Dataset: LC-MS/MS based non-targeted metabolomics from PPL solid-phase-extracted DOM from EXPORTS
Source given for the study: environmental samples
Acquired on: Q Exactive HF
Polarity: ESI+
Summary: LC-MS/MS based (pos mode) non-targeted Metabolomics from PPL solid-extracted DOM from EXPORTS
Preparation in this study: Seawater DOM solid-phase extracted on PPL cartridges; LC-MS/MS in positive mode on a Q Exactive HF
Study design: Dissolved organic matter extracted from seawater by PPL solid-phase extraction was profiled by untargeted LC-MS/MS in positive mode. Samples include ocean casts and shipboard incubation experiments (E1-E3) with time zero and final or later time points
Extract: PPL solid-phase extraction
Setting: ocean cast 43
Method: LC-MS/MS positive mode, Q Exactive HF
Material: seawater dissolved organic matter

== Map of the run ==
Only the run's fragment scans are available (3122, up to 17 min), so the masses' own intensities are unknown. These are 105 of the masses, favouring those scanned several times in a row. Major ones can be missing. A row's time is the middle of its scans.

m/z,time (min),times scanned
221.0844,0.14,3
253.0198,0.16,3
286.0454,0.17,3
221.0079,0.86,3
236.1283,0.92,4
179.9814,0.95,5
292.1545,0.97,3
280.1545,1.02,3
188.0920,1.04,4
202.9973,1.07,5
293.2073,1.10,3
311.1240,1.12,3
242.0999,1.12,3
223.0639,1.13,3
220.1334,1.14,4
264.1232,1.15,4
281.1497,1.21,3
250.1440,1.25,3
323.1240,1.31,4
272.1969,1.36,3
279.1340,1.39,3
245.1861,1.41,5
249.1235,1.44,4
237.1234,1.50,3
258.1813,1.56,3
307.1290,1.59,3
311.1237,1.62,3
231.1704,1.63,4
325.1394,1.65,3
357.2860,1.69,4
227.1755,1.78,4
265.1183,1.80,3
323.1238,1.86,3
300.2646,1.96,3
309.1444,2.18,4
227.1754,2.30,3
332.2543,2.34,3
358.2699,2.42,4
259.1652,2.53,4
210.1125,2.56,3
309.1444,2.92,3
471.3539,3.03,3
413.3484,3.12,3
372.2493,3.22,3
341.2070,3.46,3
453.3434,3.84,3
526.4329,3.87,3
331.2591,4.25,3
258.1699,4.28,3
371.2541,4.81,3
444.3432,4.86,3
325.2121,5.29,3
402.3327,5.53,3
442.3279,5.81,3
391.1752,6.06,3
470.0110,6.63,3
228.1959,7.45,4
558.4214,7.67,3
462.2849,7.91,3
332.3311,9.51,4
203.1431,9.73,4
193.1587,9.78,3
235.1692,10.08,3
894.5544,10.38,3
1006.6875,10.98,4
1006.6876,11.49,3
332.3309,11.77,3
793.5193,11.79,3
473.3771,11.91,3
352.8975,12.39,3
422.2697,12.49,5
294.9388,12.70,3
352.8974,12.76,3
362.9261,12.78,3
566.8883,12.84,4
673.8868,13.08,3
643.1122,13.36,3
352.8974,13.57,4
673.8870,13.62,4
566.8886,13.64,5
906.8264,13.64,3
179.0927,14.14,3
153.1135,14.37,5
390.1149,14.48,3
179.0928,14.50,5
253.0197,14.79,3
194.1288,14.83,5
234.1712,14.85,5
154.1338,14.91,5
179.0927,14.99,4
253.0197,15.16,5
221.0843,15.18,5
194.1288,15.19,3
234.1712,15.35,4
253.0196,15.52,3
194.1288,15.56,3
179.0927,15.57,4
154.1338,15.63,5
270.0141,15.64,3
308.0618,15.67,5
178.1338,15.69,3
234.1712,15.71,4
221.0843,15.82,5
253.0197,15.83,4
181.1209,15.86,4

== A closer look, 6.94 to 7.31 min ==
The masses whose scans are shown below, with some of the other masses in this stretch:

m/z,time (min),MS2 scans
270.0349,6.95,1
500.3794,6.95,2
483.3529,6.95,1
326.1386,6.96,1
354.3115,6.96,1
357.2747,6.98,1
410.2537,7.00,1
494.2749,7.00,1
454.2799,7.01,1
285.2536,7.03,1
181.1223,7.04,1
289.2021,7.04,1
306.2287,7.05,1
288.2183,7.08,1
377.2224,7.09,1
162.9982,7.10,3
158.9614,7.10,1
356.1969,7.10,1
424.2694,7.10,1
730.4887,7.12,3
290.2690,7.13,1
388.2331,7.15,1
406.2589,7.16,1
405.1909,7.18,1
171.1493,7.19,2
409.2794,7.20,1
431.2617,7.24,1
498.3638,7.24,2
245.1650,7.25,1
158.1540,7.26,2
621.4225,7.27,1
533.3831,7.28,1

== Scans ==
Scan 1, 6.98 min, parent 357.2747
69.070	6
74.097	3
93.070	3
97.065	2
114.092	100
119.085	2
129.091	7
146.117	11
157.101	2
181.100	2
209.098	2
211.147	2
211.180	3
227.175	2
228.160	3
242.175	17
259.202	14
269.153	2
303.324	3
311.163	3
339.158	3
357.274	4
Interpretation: Ion C19H37N2O4+, likely [M+H]+ of C19H36N2O4; structure open. Class: Fatty Acyls.
Annotated peaks: 69.070 C5H9+; 114.092 C6H12NO+; 129.091 C7H13O2+; 146.117 C7H16NO2+; 242.175 C13H24NO3+; 259.202 C13H27N2O3+; 357.274 C19H37N2O4+ precursor

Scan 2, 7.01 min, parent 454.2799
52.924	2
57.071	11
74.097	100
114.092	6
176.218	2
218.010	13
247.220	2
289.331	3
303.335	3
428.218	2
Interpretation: By mass alone: 114.092 C6H12NO+, 74.097 C4H12N+. No formula scored well. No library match.

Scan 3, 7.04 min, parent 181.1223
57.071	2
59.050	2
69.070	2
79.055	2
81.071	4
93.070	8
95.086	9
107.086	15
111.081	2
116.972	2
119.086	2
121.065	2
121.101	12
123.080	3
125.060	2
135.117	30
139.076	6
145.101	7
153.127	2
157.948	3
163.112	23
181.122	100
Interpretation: Likely Dihydroactinidiolide, CC1(C)CCCC2(C)OC(=O)C=C12 (C11H16O2, [M+H]+). Class: Benzofurans.
Annotated peaks: 57.071 C4H9+; 59.050 C3H7O+; 69.070 C5H9+; 79.055 C6H7+; 81.071 C6H9+; 93.070 C7H9+; 95.086 C7H11+; 107.086 C8H11+; 111.081 C7H11O+; 119.086 C9H11+; 121.065 C8H9O+; 121.101 C9H13+; 123.080 C8H11O+; 125.060 C7H9O2+; 135.117 C10H15+; 139.076 C8H11O2+; 145.101 C11H13+; 153.127 C10H17O+; 163.112 C11H15O+; 181.122 C11H17O2+ precursor
Structure candidates for C11H16O2 [M+H]+, most likely first: Dihydroactinidiolide, CC1(C)CCCC2(C)OC(=O)C=C12 0.83; other 0.17

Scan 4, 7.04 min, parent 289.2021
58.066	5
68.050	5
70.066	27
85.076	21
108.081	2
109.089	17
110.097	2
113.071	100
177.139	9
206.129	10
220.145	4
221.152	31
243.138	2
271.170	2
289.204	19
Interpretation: By mass alone: 113.071 C5H9N2O+, 85.076 C4H9N2+, 70.066 C4H8N+, 68.050 C4H6N+, 58.066 C3H8N+. Often a marker: 70.066 (proline immonium); isomers are possible. No formula scored well. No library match.

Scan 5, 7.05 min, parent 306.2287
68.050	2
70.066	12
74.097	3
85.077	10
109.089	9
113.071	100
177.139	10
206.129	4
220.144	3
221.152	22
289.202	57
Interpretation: Best ion formula, uncertain: C16H28N5O+.
Annotated peaks: 70.066 C4H8N+; 85.077 C4H9N2+; 113.071 C5H9N2O+; 177.139 C11H17N2+; 221.152 C12H19N3O+•

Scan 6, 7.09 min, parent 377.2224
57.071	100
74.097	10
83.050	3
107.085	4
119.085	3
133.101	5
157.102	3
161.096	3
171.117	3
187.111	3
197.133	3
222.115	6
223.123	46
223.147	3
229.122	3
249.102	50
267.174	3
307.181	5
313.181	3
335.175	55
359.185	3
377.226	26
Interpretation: Best ion formula, uncertain: C24H29N2O2+.
Annotated peaks: 57.071 C4H9+; 74.097 C4H12N+; 133.101 C10H13+; 223.123 C15H15N2+; 307.181 C20H23N2O+; 377.226 C24H29N2O2+ precursor

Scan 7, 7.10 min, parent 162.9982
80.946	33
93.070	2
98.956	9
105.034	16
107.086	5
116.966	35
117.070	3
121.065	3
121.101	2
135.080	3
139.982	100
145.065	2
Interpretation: Reads as inorganic or metal-containing ion. A better scan would help confirm this.

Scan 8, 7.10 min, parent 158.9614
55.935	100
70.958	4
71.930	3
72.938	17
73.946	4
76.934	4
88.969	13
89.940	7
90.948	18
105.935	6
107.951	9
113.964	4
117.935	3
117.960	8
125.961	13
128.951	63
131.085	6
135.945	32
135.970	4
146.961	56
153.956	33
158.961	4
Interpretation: Reads as salt cluster ion.

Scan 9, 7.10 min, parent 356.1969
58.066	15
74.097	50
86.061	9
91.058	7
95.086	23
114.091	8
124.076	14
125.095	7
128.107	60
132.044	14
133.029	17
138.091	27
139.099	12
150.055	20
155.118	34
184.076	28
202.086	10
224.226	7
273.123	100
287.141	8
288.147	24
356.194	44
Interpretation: Best ion formula, uncertain: C20H26N3O3+.
Annotated peaks: 58.066 C3H8N+; 74.097 C4H12N+; 86.061 C4H8NO+; 95.086 C7H11+; 114.091 C6H12NO+; 124.076 C7H10NO+; 128.107 C7H14NO+; 132.044 C8H6NO+; 133.029 C8H5O2+; 138.091 C8H12NO+; 150.055 C8H8NO2+; 155.118 C8H15N2O+; 184.076 C12H10NO+; 287.141 C16H19N2O3+; 288.147 C16H20N2O3+•; 356.194 C20H26N3O3+ precursor

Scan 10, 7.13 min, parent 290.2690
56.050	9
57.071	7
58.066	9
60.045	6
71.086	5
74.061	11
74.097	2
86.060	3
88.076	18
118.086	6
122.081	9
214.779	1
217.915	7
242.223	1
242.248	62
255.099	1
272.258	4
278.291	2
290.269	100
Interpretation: Ion C16H36NO3+, likely [M+H]+ of C16H35NO3; structure open. Class: Organonitrogen compounds.
Annotated peaks: 56.050 C3H6N+; 57.071 C4H9+; 58.066 C3H8N+; 60.045 C2H6NO+; 71.086 C5H11+; 74.061 C3H8NO+; 86.060 C4H8NO+; 88.076 C4H10NO+; 118.086 C5H12NO2+; 122.081 C4H12NO3+; 242.248 C15H32NO+; 290.269 C16H36NO3+ precursor
Structure candidates for C16H35NO3 [M+H]+, most likely first: N,N-bis(2-hydroxyethyl)dodecan-1-amine oxide, CCCCCCCCCCCC[N+]([O-])(CCO)CCO 0.49; other 0.51

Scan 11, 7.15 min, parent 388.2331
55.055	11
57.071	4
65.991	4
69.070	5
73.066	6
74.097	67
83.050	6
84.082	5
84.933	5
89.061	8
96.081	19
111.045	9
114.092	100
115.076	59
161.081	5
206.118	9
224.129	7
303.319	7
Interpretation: Ion C19H34NO7+, likely [M+H]+ of C19H33NO7; structure open.
Annotated peaks: 55.055 C4H7+; 57.071 C4H9+; 69.070 C5H9+; 73.066 C4H9O+; 74.097 C4H12N+; 83.050 C5H7O+; 84.082 C5H10N+; 89.061 C4H9O2+; 96.081 C6H10N+; 111.045 C6H7O2+; 114.092 C6H12NO+; 115.076 C6H11O2+; 161.081 C7H13O4+; 206.118 C12H16NO2+; 224.129 C12H18NO3+

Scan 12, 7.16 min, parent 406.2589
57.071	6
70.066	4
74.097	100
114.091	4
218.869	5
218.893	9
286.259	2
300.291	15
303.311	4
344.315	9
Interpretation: Best ion formula, uncertain: C23H36NO5+. Another ion of the same compound would help confirm this.
Annotated peaks: 57.071 C4H9+; 74.097 C4H12N+

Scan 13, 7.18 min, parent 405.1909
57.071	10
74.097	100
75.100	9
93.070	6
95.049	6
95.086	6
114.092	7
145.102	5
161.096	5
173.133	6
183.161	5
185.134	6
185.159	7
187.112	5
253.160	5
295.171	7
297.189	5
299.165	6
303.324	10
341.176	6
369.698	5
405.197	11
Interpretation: Ion formula C22H29O7+; adduct and structure open. A better scan would help confirm this. Much of the strong signal is not assigned to this ion.

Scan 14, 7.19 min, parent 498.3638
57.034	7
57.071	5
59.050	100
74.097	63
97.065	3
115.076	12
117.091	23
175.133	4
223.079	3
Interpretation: Best ion formula, uncertain: C24H52NO9+. This spectrum alone may not be enough to confirm it.
Annotated peaks: 57.034 C3H5O+; 57.071 C4H9+; 59.050 C3H7O+; 115.076 C6H11O2+; 117.091 C6H13O2+

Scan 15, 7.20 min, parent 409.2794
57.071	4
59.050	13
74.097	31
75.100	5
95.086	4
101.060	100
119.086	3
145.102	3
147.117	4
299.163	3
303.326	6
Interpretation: Best ion formula, uncertain: C20H41O8+.
Annotated peaks: 59.050 C3H7O+; 95.086 C7H11+; 101.060 C5H9O2+

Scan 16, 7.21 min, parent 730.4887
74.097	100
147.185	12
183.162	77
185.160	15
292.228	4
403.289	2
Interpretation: By mass alone: 74.097 C4H12N+. Tentative formulas, best first: C42H68NO9+ 0.63. If right, neutral C42H67NO9, [M+H]+. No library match.

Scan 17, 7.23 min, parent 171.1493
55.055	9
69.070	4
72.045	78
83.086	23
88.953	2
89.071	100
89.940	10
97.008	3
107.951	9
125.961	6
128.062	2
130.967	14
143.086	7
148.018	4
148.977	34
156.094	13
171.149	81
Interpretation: Ion C9H19N2O+, likely [M+H]+ of C9H18N2O; structure open.
Annotated peaks: 55.055 C4H7+; 72.045 C3H6NO+; 83.086 C6H11+; 89.071 C3H9N2O+; 171.149 C9H19N2O+ precursor
Structure candidates for C9H18N2O [M+H]+, most likely first: 3-Cyclohexyl-1,1-dimethylurea, CN(C)C(=O)NC1CCCCC1 0.50; other 0.50

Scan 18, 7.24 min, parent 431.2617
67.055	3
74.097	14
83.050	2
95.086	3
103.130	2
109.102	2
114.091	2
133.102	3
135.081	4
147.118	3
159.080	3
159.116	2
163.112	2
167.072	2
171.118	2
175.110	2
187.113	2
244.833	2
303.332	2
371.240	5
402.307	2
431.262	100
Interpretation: Best ion formula, uncertain: C20H40NaO8+. Another ion of the same compound would help confirm this.
Annotated peaks: 67.055 C5H7+; 83.050 C5H7O+; 95.086 C7H11+; 109.102 C8H13+; 133.102 C10H13+; 135.081 C9H11O+; 147.118 C11H15+; 159.080 C11H11O+; 163.112 C11H15O+; 167.072 C9H11O3+; 171.118 C13H15+; 187.113 C13H15O+; 431.262 C20H40NaO8+ precursor

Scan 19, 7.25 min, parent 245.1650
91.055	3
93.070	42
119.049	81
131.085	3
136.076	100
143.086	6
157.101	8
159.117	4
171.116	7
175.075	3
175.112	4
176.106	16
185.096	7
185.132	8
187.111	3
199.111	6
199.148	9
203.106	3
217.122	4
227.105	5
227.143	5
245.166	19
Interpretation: Ion formula C15H21N2O+; adduct and structure open.
Annotated peaks: 93.070 C7H9+; 119.049 C8H7O+; 136.076 C8H10NO+; 143.086 C11H11+; 157.101 C12H13+; 245.166 C15H21N2O+ precursor

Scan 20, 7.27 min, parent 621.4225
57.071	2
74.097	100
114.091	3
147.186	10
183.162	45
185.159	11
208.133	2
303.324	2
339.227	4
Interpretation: By mass alone: 74.097 C4H12N+. Tentative formulas, best first: C33H57N4O7+ 0.14. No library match.

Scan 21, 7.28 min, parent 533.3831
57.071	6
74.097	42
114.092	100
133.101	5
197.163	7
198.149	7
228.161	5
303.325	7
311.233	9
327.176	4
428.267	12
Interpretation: By mass alone: 114.092 C6H12NO+, 74.097 C4H12N+. No formula scored well. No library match.

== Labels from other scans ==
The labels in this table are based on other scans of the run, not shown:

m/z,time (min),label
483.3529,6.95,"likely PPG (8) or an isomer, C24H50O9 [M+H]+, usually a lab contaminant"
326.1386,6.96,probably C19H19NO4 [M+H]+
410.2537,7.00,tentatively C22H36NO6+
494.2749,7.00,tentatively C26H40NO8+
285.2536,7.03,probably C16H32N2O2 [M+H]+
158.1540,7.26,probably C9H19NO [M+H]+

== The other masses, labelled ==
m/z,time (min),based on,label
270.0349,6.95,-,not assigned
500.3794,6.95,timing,"probably [M+NH4]+ of the molecule that gives 483.3529 (likely PPG (8) or an isomer), usually a lab contaminant"
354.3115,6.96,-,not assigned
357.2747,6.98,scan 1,probably C19H36N2O4 [M+H]+
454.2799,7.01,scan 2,not assigned
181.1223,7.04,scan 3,"likely Dihydroactinidiolide, C11H16O2 [M+H]+"
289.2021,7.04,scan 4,not assigned
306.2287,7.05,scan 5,tentatively C16H28N5O+
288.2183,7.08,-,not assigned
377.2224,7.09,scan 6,tentatively C24H29N2O2+
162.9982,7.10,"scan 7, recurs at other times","probably an inorganic or metal-containing ion (perhaps background, or a peak's tail)"
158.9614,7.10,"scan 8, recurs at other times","probably a salt cluster ion (perhaps background, or a peak's tail)"
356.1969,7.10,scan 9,tentatively C20H26N3O3+
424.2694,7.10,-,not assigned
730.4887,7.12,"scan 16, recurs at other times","not assigned (perhaps background, or a peak's tail)"
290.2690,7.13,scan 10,probably C16H35NO3 [M+H]+
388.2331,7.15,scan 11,probably C19H33NO7 [M+H]+
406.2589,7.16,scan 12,tentatively C23H36NO5+
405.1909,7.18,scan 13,probably C22H29O7+ (the spectrum may be mixed)
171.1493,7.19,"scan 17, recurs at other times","probably C9H18N2O [M+H]+ (perhaps background, or a peak's tail)"
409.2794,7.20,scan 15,tentatively C20H41O8+
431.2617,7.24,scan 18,tentatively C20H40NaO8+
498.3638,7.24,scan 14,tentatively C24H52NO9+
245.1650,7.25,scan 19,C15H21N2O+
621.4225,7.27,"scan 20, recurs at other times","not assigned (perhaps background, or a peak's tail)"
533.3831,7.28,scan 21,not assigned

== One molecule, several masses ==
- At 6.95 min, 2 masses probably come from one molecule, likely PPG (8) or an isomer (C24H50O9), usually a lab contaminant: 483.3529 [M+H]+ and 500.3794 [M+NH4]+.